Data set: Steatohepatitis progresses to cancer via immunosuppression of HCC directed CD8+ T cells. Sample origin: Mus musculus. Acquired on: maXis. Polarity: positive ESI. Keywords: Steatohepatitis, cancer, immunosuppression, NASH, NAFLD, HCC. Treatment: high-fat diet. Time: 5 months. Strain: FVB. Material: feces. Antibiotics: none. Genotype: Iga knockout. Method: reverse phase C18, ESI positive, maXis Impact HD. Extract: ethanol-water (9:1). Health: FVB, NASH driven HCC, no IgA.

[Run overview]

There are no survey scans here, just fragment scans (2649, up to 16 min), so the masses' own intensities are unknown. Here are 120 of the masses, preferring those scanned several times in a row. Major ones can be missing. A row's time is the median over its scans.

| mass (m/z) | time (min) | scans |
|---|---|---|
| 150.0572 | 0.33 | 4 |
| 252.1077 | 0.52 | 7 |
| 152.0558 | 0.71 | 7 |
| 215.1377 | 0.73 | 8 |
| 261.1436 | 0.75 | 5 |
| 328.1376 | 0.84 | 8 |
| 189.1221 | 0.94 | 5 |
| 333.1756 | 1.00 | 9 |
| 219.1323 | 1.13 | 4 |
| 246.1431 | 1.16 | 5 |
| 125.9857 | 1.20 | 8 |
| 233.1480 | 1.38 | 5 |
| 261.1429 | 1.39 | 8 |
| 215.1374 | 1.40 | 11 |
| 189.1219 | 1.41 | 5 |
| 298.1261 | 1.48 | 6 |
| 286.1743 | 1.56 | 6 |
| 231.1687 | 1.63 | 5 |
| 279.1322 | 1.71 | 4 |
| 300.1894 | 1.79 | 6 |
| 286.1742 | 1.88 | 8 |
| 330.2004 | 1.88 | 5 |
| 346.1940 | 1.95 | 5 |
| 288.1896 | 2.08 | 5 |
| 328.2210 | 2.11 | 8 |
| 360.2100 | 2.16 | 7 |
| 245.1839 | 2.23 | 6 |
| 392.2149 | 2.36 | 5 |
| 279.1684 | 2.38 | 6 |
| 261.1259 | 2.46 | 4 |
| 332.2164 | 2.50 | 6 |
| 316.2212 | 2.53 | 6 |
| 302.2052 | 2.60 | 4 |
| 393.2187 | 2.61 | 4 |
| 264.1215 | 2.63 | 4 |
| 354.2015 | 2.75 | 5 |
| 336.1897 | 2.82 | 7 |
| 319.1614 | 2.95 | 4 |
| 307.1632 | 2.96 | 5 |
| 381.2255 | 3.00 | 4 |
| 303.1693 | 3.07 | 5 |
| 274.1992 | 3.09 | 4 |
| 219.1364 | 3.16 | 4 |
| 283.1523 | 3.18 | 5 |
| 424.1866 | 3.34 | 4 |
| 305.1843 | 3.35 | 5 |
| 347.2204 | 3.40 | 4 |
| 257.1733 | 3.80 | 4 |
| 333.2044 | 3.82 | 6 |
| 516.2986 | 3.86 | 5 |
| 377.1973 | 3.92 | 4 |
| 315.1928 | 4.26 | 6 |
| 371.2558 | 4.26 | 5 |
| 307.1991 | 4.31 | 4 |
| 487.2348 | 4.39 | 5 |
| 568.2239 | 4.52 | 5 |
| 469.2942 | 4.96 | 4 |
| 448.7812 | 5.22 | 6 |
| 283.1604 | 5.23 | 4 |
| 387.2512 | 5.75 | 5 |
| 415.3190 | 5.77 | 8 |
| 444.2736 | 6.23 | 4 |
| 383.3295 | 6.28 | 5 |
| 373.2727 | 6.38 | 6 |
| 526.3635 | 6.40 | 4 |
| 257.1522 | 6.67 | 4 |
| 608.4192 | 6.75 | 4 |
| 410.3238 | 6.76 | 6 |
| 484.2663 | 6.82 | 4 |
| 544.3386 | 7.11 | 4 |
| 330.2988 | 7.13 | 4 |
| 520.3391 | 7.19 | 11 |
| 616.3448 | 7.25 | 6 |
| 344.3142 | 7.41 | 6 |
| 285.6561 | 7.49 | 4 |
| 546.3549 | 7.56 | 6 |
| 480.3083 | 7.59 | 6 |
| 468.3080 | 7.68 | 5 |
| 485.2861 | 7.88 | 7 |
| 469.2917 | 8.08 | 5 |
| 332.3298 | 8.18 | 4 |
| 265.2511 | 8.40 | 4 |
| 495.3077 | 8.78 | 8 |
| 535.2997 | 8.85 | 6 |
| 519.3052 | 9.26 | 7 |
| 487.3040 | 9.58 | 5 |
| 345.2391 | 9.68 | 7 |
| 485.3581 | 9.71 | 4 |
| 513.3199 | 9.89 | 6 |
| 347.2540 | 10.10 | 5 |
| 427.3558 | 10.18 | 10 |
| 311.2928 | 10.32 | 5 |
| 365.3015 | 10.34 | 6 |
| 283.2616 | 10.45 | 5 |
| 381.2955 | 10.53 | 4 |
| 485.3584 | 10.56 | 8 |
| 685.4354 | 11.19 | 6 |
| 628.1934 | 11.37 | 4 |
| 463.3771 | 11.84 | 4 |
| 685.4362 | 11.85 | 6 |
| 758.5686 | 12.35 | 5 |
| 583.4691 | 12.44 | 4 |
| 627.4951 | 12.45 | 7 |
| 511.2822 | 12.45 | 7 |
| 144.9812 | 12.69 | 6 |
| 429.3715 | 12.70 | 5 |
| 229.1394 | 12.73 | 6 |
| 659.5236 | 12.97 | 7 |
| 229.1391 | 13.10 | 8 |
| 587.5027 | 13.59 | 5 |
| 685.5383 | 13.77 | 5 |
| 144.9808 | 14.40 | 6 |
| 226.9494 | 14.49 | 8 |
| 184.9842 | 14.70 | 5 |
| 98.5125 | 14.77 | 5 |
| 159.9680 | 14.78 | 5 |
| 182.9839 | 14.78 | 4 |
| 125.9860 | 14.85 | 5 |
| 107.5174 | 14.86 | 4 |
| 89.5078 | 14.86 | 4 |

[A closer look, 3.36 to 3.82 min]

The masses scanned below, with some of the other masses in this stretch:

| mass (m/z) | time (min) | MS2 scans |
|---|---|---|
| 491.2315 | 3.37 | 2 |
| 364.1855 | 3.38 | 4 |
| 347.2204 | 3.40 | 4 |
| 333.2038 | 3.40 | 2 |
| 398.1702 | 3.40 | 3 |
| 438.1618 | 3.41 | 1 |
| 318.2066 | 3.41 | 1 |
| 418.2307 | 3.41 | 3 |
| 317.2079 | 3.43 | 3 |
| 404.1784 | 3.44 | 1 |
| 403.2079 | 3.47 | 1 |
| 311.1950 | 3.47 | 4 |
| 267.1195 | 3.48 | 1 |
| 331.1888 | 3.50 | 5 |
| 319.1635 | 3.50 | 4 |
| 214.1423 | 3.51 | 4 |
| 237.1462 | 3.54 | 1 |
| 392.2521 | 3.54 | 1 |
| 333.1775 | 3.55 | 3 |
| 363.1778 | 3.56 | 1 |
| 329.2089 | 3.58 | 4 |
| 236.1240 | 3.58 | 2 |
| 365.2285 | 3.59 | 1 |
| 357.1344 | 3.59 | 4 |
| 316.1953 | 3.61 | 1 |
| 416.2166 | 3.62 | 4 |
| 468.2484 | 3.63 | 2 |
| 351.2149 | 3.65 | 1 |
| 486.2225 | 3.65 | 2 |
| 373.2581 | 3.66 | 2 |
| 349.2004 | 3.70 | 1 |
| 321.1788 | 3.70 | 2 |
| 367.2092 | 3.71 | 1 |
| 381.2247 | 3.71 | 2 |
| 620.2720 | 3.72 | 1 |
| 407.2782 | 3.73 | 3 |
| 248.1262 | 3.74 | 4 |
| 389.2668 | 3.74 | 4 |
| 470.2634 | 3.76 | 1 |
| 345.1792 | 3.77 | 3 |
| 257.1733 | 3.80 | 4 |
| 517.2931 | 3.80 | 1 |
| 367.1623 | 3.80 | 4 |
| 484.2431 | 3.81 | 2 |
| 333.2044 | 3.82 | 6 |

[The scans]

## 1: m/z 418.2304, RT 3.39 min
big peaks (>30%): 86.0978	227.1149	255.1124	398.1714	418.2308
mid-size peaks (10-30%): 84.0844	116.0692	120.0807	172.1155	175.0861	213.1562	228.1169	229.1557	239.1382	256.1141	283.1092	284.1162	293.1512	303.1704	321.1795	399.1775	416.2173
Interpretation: Low-mass fragments fit 120.0807 C8H10N+, 116.0692 C5H10NO2+, 86.0978 C5H12N+. Formula: undetermined. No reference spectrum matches.

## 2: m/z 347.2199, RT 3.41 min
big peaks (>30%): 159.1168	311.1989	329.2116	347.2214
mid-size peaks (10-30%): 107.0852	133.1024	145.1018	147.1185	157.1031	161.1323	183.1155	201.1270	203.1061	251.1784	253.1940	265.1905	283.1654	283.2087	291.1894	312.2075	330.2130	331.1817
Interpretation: Composition C21H31O4+; not identified further.
Peak assignments: m/z 107.0852 C8H11+; m/z 133.1024 C10H13+; m/z 145.1018 C11H13+; m/z 159.1168 C12H15+ (loss of C9H16O4); m/z 161.1323 C12H17+ (loss of C9H14O4); m/z 183.1155 C14H15+ (loss of C7H16O4); m/z 201.1270 C14H17O+ (loss of C7H14O3); m/z 203.1061 C13H15O2+ (loss of C8H16O2); m/z 251.1784 C19H23+; m/z 253.1940 C19H25+ (loss of C2H6O4); m/z 283.1654 C19H23O2+; m/z 311.1989 C21H27O2+ (loss of 2 H2O); m/z 329.2116 C21H29O3+ (loss of H2O); m/z 347.2214 C21H31O4+ precursor
Structure candidates, most likely first: CC12CCC(O)CC1=CCC1C2CCC2(C)C1CC1OC12C(=O)CO as [M+H]+: 23%; CC12CCC(O)CC1=CCC1C2CCC2(C)C3C4COC12OC3CO4 as [M+H]+: 10%; 3a,11b,21-Trihydroxy-20-oxo-5b-pregnan-18-al, CC12CCC(O)CC1CCC1C2C(O)CC2(C=O)C(C(=O)CO)CCC12 as [M+H-H2O]+: 4%; not listed: 63%

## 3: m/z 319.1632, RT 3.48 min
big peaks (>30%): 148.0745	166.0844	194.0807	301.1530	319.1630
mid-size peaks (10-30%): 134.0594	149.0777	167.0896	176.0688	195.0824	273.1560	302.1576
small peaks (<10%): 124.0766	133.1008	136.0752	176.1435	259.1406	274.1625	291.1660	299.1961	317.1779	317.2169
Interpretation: C17H23N2O4+; most likely C17H22N2O4 as [M+H]+. No structure assigned.
Peak assignments: m/z 124.0766 C7H10NO+ (loss of C10H13NO3); m/z 133.1008 C10H13+ (loss of C7H10N2O4); m/z 134.0594 C8H8NO+ (loss of C9H15NO3); m/z 136.0752 C8H10NO+ (loss of C9H13NO3); m/z 148.0745 C9H10NO+ (loss of C8H13NO3); m/z 166.0844 C9H12NO2+ (loss of C8H11NO2); m/z 176.0688 C10H10NO2+ (loss of C7H13NO2); m/z 176.1435 C12H18N+ (loss of C5H5NO4); m/z 194.0807 C10H12NO3+ (loss of C7H11NO); m/z 259.1406 C15H19N2O2+ (loss of C2H4O2); m/z 273.1560 C16H21N2O2+ (loss of CH2O2); m/z 291.1660 C16H23N2O3+ (loss of CO); m/z 301.1530 C17H21N2O3+ (loss of H2O); m/z 319.1630 C17H23N2O4+ precursor

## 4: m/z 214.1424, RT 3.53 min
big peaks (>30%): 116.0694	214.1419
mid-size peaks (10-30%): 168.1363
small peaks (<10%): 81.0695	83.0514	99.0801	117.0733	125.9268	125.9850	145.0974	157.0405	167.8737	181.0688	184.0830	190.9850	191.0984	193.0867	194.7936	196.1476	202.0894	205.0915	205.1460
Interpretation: C11H20NO3+; most likely C11H19NO3 as [M+H]+. No structure assigned.
Peak assignments: m/z 81.0695 C6H9+ (loss of C5H11NO3); m/z 99.0801 C6H11O+ (loss of C5H9NO2); m/z 116.0694 C5H10NO2+ (loss of C6H10O); m/z 168.1363 C10H18NO+ (loss of CH2O2); m/z 214.1419 C11H20NO3+ precursor

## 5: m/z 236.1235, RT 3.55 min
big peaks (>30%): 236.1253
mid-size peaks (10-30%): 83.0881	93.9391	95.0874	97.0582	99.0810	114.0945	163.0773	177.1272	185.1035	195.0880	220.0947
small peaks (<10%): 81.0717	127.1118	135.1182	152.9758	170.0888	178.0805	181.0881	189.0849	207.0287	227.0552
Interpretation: Comes out with scan 4, and the two masses fit one molecule, C11H19NO3, as [M+H]+ there and [M+Na]+ here. The ion is then C11H19NNaO3+.

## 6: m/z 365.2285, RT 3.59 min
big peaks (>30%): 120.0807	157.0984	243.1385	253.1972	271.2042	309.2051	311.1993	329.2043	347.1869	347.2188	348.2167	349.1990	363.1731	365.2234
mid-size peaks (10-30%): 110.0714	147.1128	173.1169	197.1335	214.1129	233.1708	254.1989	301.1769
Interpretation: Neutral losses: H2O to 347.2188, 3 H2O to 311.1993. Formula: undetermined. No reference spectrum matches.

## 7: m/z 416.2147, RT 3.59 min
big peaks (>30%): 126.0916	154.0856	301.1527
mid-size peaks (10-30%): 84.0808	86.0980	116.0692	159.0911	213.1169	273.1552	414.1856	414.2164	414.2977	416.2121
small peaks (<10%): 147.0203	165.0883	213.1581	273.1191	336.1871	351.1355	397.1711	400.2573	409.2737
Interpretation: C22H30N3O5+; most likely C22H29N3O5 as [M+H]+. No structure assigned. A better scan would help confirm this.
Peak assignments: m/z 84.0808 C5H10N+; m/z 116.0692 C5H10NO2+; m/z 126.0916 C7H12NO+; m/z 154.0856 C8H12NO2+; m/z 159.0911 C10H11N2+; m/z 213.1581 C11H21N2O2+; m/z 273.1191 C15H17N2O3+ (loss of C7H13NO2); m/z 301.1527 C17H21N2O3+ (loss of C5H9NO2); m/z 336.1871 C17H26N3O4+ (loss of C5H4O); m/z 416.2121 C22H30N3O5+ precursor
Structure candidates for C22H29N3O5 [M+H]+, most likely first: CCC(=O)N1CCCC1C(=O)NC(Cc1ccccc1)C(=O)N1CCCC1C(=O)O (in silico): 10%; not listed: 90%

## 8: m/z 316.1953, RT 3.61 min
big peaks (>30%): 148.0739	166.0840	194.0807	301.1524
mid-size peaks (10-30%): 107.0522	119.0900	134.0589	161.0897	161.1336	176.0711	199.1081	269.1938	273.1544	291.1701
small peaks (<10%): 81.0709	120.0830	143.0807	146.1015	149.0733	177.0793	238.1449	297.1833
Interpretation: Low-mass fragments fit 161.0897 C6H13N2O3+, 81.0709 C6H9+. Formula: undetermined. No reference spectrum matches.

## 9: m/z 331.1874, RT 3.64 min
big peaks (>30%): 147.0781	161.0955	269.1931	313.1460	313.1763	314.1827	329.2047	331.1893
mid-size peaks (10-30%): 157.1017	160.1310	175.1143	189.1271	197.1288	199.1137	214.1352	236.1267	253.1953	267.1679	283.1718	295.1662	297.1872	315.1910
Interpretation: Neutral losses: H2O to 313.1763, 2 H2O to 295.1662. Formula: undetermined. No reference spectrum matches.

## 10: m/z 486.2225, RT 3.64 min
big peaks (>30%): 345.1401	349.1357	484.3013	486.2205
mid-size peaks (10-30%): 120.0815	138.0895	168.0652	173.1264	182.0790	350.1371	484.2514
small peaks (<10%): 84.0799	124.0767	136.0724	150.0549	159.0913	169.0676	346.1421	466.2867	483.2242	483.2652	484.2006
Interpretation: Low-mass fragments fit 124.0767 C7H10NO+, 84.0799 C5H10N+. Formula: undetermined. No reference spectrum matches.

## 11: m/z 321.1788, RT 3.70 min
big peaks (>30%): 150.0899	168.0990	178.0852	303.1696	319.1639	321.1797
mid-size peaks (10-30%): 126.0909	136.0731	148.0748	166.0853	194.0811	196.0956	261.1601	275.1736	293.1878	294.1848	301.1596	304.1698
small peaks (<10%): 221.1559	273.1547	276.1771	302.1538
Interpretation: C17H25N2O4+; most likely C17H24N2O4 as [M+H]+. No structure assigned.
Peak assignments: m/z 126.0909 C7H12NO+ (loss of C10H13NO3); m/z 148.0748 C9H10NO+ (loss of C8H15NO3); m/z 150.0899 C9H12NO+ (loss of C8H13NO3); m/z 166.0853 C9H12NO2+ (loss of C8H13NO2); m/z 178.0852 C10H12NO2+ (loss of C7H13NO2); m/z 194.0811 C10H12NO3+ (loss of C7H13NO); m/z 196.0956 C10H14NO3+ (loss of C7H11NO); m/z 261.1601 C15H21N2O2+ (loss of C2H4O2); m/z 275.1736 C16H23N2O2+ (loss of CH2O2); m/z 293.1878 C16H25N2O3+ (loss of CO); m/z 303.1696 C17H23N2O3+ (loss of H2O); m/z 321.1797 C17H25N2O4+ precursor

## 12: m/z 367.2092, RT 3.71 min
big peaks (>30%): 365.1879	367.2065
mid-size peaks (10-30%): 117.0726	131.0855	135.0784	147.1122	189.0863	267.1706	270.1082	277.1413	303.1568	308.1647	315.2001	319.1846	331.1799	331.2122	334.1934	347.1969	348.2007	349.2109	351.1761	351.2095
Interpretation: Ion formula probably C20H31O6+. A better scan would help confirm this.

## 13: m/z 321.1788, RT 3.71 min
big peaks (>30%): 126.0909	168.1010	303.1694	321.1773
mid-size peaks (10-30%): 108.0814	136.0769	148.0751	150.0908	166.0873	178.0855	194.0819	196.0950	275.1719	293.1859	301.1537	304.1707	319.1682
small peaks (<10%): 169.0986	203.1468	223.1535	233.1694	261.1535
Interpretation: Ion formula probably C17H25N2O4+.
Peak assignments: m/z 108.0814 C7H10N+; m/z 126.0909 C7H12NO+ (loss of C10H13NO3); m/z 136.0769 C8H10NO+ (loss of C9H15NO3); m/z 148.0751 C9H10NO+ (loss of C8H15NO3); m/z 150.0908 C9H12NO+ (loss of C8H13NO3); m/z 166.0873 C9H12NO2+ (loss of C8H13NO2); m/z 168.1010 C9H14NO2+ (loss of C8H11NO2); m/z 169.0986 C13H13+ (loss of C4H12N2O4); m/z 178.0855 C10H12NO2+ (loss of C7H13NO2); m/z 194.0819 C10H12NO3+ (loss of C7H13NO); m/z 196.0950 C10H14NO3+ (loss of C7H11NO); m/z 275.1719 C16H23N2O2+ (loss of CH2O2); m/z 293.1859 C16H25N2O3+ (loss of CO); m/z 303.1694 C17H23N2O3+ (loss of H2O); m/z 321.1773 C17H25N2O4+ precursor

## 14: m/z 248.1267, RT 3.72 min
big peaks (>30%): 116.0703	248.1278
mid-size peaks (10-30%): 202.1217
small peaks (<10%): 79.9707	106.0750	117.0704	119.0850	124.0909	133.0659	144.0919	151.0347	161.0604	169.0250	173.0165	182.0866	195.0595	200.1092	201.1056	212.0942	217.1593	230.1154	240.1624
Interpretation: C14H18NO3+; most likely C14H17NO3 as [M+H]+. No structure assigned.
Peak assignments: m/z 116.0703 C5H10NO2+ (loss of C9H8O); m/z 117.0704 C9H9+ (loss of C5H9NO3); m/z 119.0850 C9H11+ (loss of C5H7NO3); m/z 133.0659 C9H9O+ (loss of C5H9NO2); m/z 161.0604 C10H9O2+ (loss of C4H9NO); m/z 202.1217 C13H16NO+ (loss of CH2O2); m/z 230.1154 C14H16NO2+ (loss of H2O); m/z 248.1278 C14H18NO3+ precursor

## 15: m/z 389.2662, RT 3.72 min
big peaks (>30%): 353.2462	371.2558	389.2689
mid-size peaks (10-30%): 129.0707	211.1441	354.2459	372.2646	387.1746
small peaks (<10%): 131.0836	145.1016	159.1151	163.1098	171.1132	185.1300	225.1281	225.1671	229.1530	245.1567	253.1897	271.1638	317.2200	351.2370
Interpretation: Composition C24H37O4+; not identified further. Likely class: Steroids and steroid derivatives.
Peak assignments: m/z 129.0707 C10H9+; m/z 131.0836 C10H11+; m/z 145.1016 C11H13+; m/z 159.1151 C12H15+; m/z 163.1098 C11H15O+; m/z 185.1300 C14H17+; m/z 353.2462 C24H33O2+ (loss of 2 H2O); m/z 371.2558 C24H35O3+ (loss of H2O); m/z 389.2689 C24H37O4+ precursor
Structure candidates for C24H36O4 [M+H]+, most likely first: 3,12-Diketocholanic acid, CC(CCC(=O)O)C1CCC2C3CCC4CC(=O)CCC4(C)C3CC(=O)C12C: 10%; 3,11-Dioxo-5beta-cholan-24-oic Acid, CC(CCC(=O)O)C1CCC2C3CCC4CC(=O)CCC4(C)C3C(=O)CC12C: 3%; not listed: 87%

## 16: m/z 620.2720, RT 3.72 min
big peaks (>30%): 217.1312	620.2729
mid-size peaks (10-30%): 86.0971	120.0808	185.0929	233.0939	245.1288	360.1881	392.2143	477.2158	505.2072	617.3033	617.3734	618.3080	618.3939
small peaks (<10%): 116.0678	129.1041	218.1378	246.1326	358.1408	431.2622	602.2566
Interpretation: C29H42N5O8S+; most likely C29H41N5O8S as [M+H]+. No structure assigned. Likely class: Polypeptides. A better scan would help confirm this.
Peak assignments: m/z 86.0971 C5H12N+; m/z 120.0808 C8H10N+; m/z 185.0929 C8H13N2O3+; m/z 217.1312 C13H17N2O+; m/z 602.2566 C29H40N5O7S+ (loss of H2O); m/z 620.2729 C29H42N5O8S+ precursor
Structure candidates for C29H41N5O8S [M+H]+, most likely first: CSCCC(NC(=O)C(N)CCC(=O)O)C(=O)N1CCCC1C(=O)NC(Cc1ccccc1)C(=O)N1CCCC1C(=O)O (in silico): 21%; not listed: 79%

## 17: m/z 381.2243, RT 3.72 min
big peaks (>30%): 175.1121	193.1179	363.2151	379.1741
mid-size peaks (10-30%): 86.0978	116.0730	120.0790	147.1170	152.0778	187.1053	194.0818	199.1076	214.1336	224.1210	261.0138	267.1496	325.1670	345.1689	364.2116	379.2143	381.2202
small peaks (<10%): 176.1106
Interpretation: Neutral losses: H2O to 363.2151. Low-mass fragments fit 86.0978 C5H12N+. Ranked ion formulas (unconfirmed): C22H29N4O2+ 0.10. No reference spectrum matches.

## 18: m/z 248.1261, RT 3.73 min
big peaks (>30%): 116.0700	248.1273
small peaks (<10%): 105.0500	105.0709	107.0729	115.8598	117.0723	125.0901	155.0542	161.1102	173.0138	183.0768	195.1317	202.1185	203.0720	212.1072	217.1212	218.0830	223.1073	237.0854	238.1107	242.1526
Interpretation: C14H18NO3+; most likely C14H17NO3 as [M+H]+. No structure assigned.
Peak assignments: m/z 105.0709 C8H9+ (loss of C6H9NO3); m/z 116.0700 C5H10NO2+ (loss of C9H8O); m/z 212.1072 C14H14NO+ (loss of 2 H2O); m/z 248.1273 C14H18NO3+ precursor
Structure candidates for C14H17NO3 [M+H]+, most likely first: 1-(3-phenylpropanoyl)pyrrolidine-2-carboxylic acid, O=C(O)C1CCCN1C(=O)CCc1ccccc1: 41%; not listed: 59%

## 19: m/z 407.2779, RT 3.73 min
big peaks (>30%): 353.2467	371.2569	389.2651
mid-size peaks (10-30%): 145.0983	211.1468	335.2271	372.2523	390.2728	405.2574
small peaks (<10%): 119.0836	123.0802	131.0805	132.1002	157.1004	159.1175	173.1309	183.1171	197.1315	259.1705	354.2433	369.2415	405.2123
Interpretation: Composition C24H39O5+; not identified further. Likely class: Steroids and steroid derivatives.
Peak assignments: m/z 119.0836 C9H11+; m/z 123.0802 C8H11O+; m/z 157.1004 C12H13+; m/z 159.1175 C12H15+; m/z 173.1309 C13H17+; m/z 183.1171 C14H15+; m/z 197.1315 C15H17+; m/z 211.1468 C16H19+; m/z 259.1705 C17H23O2+ (loss of C7H16O3); m/z 353.2467 C24H33O2+ (loss of 3 H2O); m/z 371.2569 C24H35O3+ (loss of 2 H2O); m/z 389.2651 C24H37O4+ (loss of H2O)

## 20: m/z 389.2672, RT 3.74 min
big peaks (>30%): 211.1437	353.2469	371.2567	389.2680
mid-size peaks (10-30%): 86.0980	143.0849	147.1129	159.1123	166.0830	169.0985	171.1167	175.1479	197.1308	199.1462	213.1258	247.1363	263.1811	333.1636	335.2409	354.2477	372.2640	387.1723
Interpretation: Neutral losses: H2O to 371.2567, 2 H2O to 353.2469. Formula: undetermined. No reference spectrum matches.

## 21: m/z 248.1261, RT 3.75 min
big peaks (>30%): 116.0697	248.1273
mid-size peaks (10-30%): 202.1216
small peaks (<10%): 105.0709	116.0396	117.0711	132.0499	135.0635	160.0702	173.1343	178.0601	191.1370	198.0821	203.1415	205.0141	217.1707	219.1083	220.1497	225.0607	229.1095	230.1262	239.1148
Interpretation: C14H18NO3+; most likely C14H17NO3 as [M+H]+. No structure assigned.
Peak assignments: m/z 105.0709 C8H9+ (loss of C6H9NO3); m/z 116.0697 C5H10NO2+ (loss of C9H8O); m/z 202.1216 C13H16NO+ (loss of CH2O2); m/z 248.1273 C14H18NO3+ precursor
Structure candidates for C14H17NO3 [M+H]+, most likely first: 1-(3-phenylpropanoyl)pyrrolidine-2-carboxylic acid, O=C(O)C1CCCN1C(=O)CCc1ccccc1: 43%; not listed: 57%

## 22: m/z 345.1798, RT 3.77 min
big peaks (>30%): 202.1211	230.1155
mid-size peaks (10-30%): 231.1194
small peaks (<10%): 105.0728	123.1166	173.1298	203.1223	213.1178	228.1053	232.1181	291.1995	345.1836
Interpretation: C19H25N2O4+; most likely C19H24N2O4 as [M+H]+. No structure assigned.
Peak assignments: m/z 202.1211 C13H16NO+ (loss of C6H9NO3); m/z 230.1155 C14H16NO2+ (loss of C5H9NO2)
Structure candidates for C19H24N2O4 [M+H]+, most likely first: CC(C)C(NC(=O)C=Cc1ccccc1)C(=O)N1CCCC1C(=O)O: 16%; O=C(O)C1CCCN1C(=O)C1CCCN1C(=O)CCc1ccccc1 (in silico): 7%; not listed: 77%

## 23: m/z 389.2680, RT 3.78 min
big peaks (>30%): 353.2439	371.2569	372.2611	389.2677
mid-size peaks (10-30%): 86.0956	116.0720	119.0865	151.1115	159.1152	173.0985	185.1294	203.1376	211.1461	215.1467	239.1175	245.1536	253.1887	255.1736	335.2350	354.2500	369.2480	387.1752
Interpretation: Neutral losses: H2O to 371.2569, 3 H2O to 335.2350. Low-mass fragments fit 86.0956 C5H12N+. Formula: undetermined. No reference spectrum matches.

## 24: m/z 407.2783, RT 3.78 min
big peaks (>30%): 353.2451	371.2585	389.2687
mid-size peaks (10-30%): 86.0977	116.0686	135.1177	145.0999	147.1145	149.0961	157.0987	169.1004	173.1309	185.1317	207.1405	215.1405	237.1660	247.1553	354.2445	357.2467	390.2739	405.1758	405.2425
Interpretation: Neutral losses: H2O to 389.2687, 2 H2O to 371.2585, 3 H2O to 353.2451. Low-mass fragments fit 135.1177 C10H15+, 116.0686 C5H10NO2+, 86.0977 C5H12N+. Formula: undetermined. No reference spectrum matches.

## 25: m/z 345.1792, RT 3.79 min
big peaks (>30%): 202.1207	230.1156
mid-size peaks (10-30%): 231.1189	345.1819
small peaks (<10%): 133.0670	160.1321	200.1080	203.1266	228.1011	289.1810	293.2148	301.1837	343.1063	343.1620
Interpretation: C19H25N2O4+; most likely C19H24N2O4 as [M+H]+. No structure assigned.
Peak assignments: m/z 202.1207 C13H16NO+ (loss of C6H9NO3); m/z 230.1156 C14H16NO2+ (loss of C5H9NO2); m/z 345.1819 C19H25N2O4+ precursor
Structure candidates for C19H24N2O4 [M+H]+, most likely first: CC(C)C(NC(=O)C=Cc1ccccc1)C(=O)N1CCCC1C(=O)O: 16%; O=C(O)C1CCCN1C(=O)C1CCCN1C(=O)CCc1ccccc1 (in silico): 7%; not listed: 77%

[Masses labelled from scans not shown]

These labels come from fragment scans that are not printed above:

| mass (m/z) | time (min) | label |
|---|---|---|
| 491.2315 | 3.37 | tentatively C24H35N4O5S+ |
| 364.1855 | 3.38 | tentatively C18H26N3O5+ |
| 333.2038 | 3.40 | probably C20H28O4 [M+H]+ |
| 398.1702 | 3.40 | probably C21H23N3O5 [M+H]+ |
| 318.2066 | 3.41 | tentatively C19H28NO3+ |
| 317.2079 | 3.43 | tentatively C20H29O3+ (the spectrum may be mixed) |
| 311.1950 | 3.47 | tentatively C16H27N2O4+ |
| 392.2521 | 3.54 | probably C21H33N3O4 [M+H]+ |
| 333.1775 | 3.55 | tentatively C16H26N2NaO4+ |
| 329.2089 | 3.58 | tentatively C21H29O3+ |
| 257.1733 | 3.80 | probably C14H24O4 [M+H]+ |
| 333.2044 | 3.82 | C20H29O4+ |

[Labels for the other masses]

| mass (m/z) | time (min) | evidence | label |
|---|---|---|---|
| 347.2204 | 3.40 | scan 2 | C21H31O4+ |
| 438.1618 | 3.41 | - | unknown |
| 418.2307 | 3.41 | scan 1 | unknown |
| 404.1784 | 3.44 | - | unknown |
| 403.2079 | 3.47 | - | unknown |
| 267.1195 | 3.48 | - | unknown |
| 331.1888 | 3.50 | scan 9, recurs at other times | unknown (perhaps background, or a peak's tail) |
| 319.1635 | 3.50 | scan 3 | probably C17H22N2O4 [M+H]+ |
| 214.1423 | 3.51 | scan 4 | probably C11H19NO3 [M+H]+ |
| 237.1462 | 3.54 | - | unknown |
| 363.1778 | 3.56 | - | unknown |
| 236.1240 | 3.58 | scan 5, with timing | probably [M+Na]+ of the molecule that gives 214.1423 (C11H19NO3) |
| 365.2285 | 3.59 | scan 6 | unknown |
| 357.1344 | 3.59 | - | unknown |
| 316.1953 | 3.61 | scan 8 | unknown |
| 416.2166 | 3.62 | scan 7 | probably C22H29N3O5 [M+H]+ |
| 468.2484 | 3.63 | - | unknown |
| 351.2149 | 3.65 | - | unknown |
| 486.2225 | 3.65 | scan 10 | unknown |
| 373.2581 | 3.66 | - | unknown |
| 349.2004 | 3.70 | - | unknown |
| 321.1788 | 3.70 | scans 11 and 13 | probably C17H24N2O4 [M+H]+ |
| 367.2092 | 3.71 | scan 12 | tentatively C20H31O6+ |
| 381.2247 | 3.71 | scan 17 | unknown |
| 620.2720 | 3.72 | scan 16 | probably C29H41N5O8S [M+H]+ |
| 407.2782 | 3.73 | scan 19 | C24H39O5+ |
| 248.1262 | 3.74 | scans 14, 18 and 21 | probably C14H17NO3 [M+H]+ |
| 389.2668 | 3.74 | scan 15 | C24H37O4+ |
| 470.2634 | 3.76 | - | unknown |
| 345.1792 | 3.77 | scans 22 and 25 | probably C19H24N2O4 [M+H]+ |
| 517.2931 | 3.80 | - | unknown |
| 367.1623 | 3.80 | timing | probably [M+Na]+ of the molecule that gives 345.1792 (C19H24N2O4) |
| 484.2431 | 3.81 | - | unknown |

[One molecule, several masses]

- At 3.51 min, 2 masses probably come from one molecule, C11H19NO3: 214.1423 [M+H]+ and 236.1240 [M+Na]+.
- At 3.77 min, 2 masses probably come from one molecule, C19H24N2O4: 345.1792 [M+H]+ and 367.1623 [M+Na]+.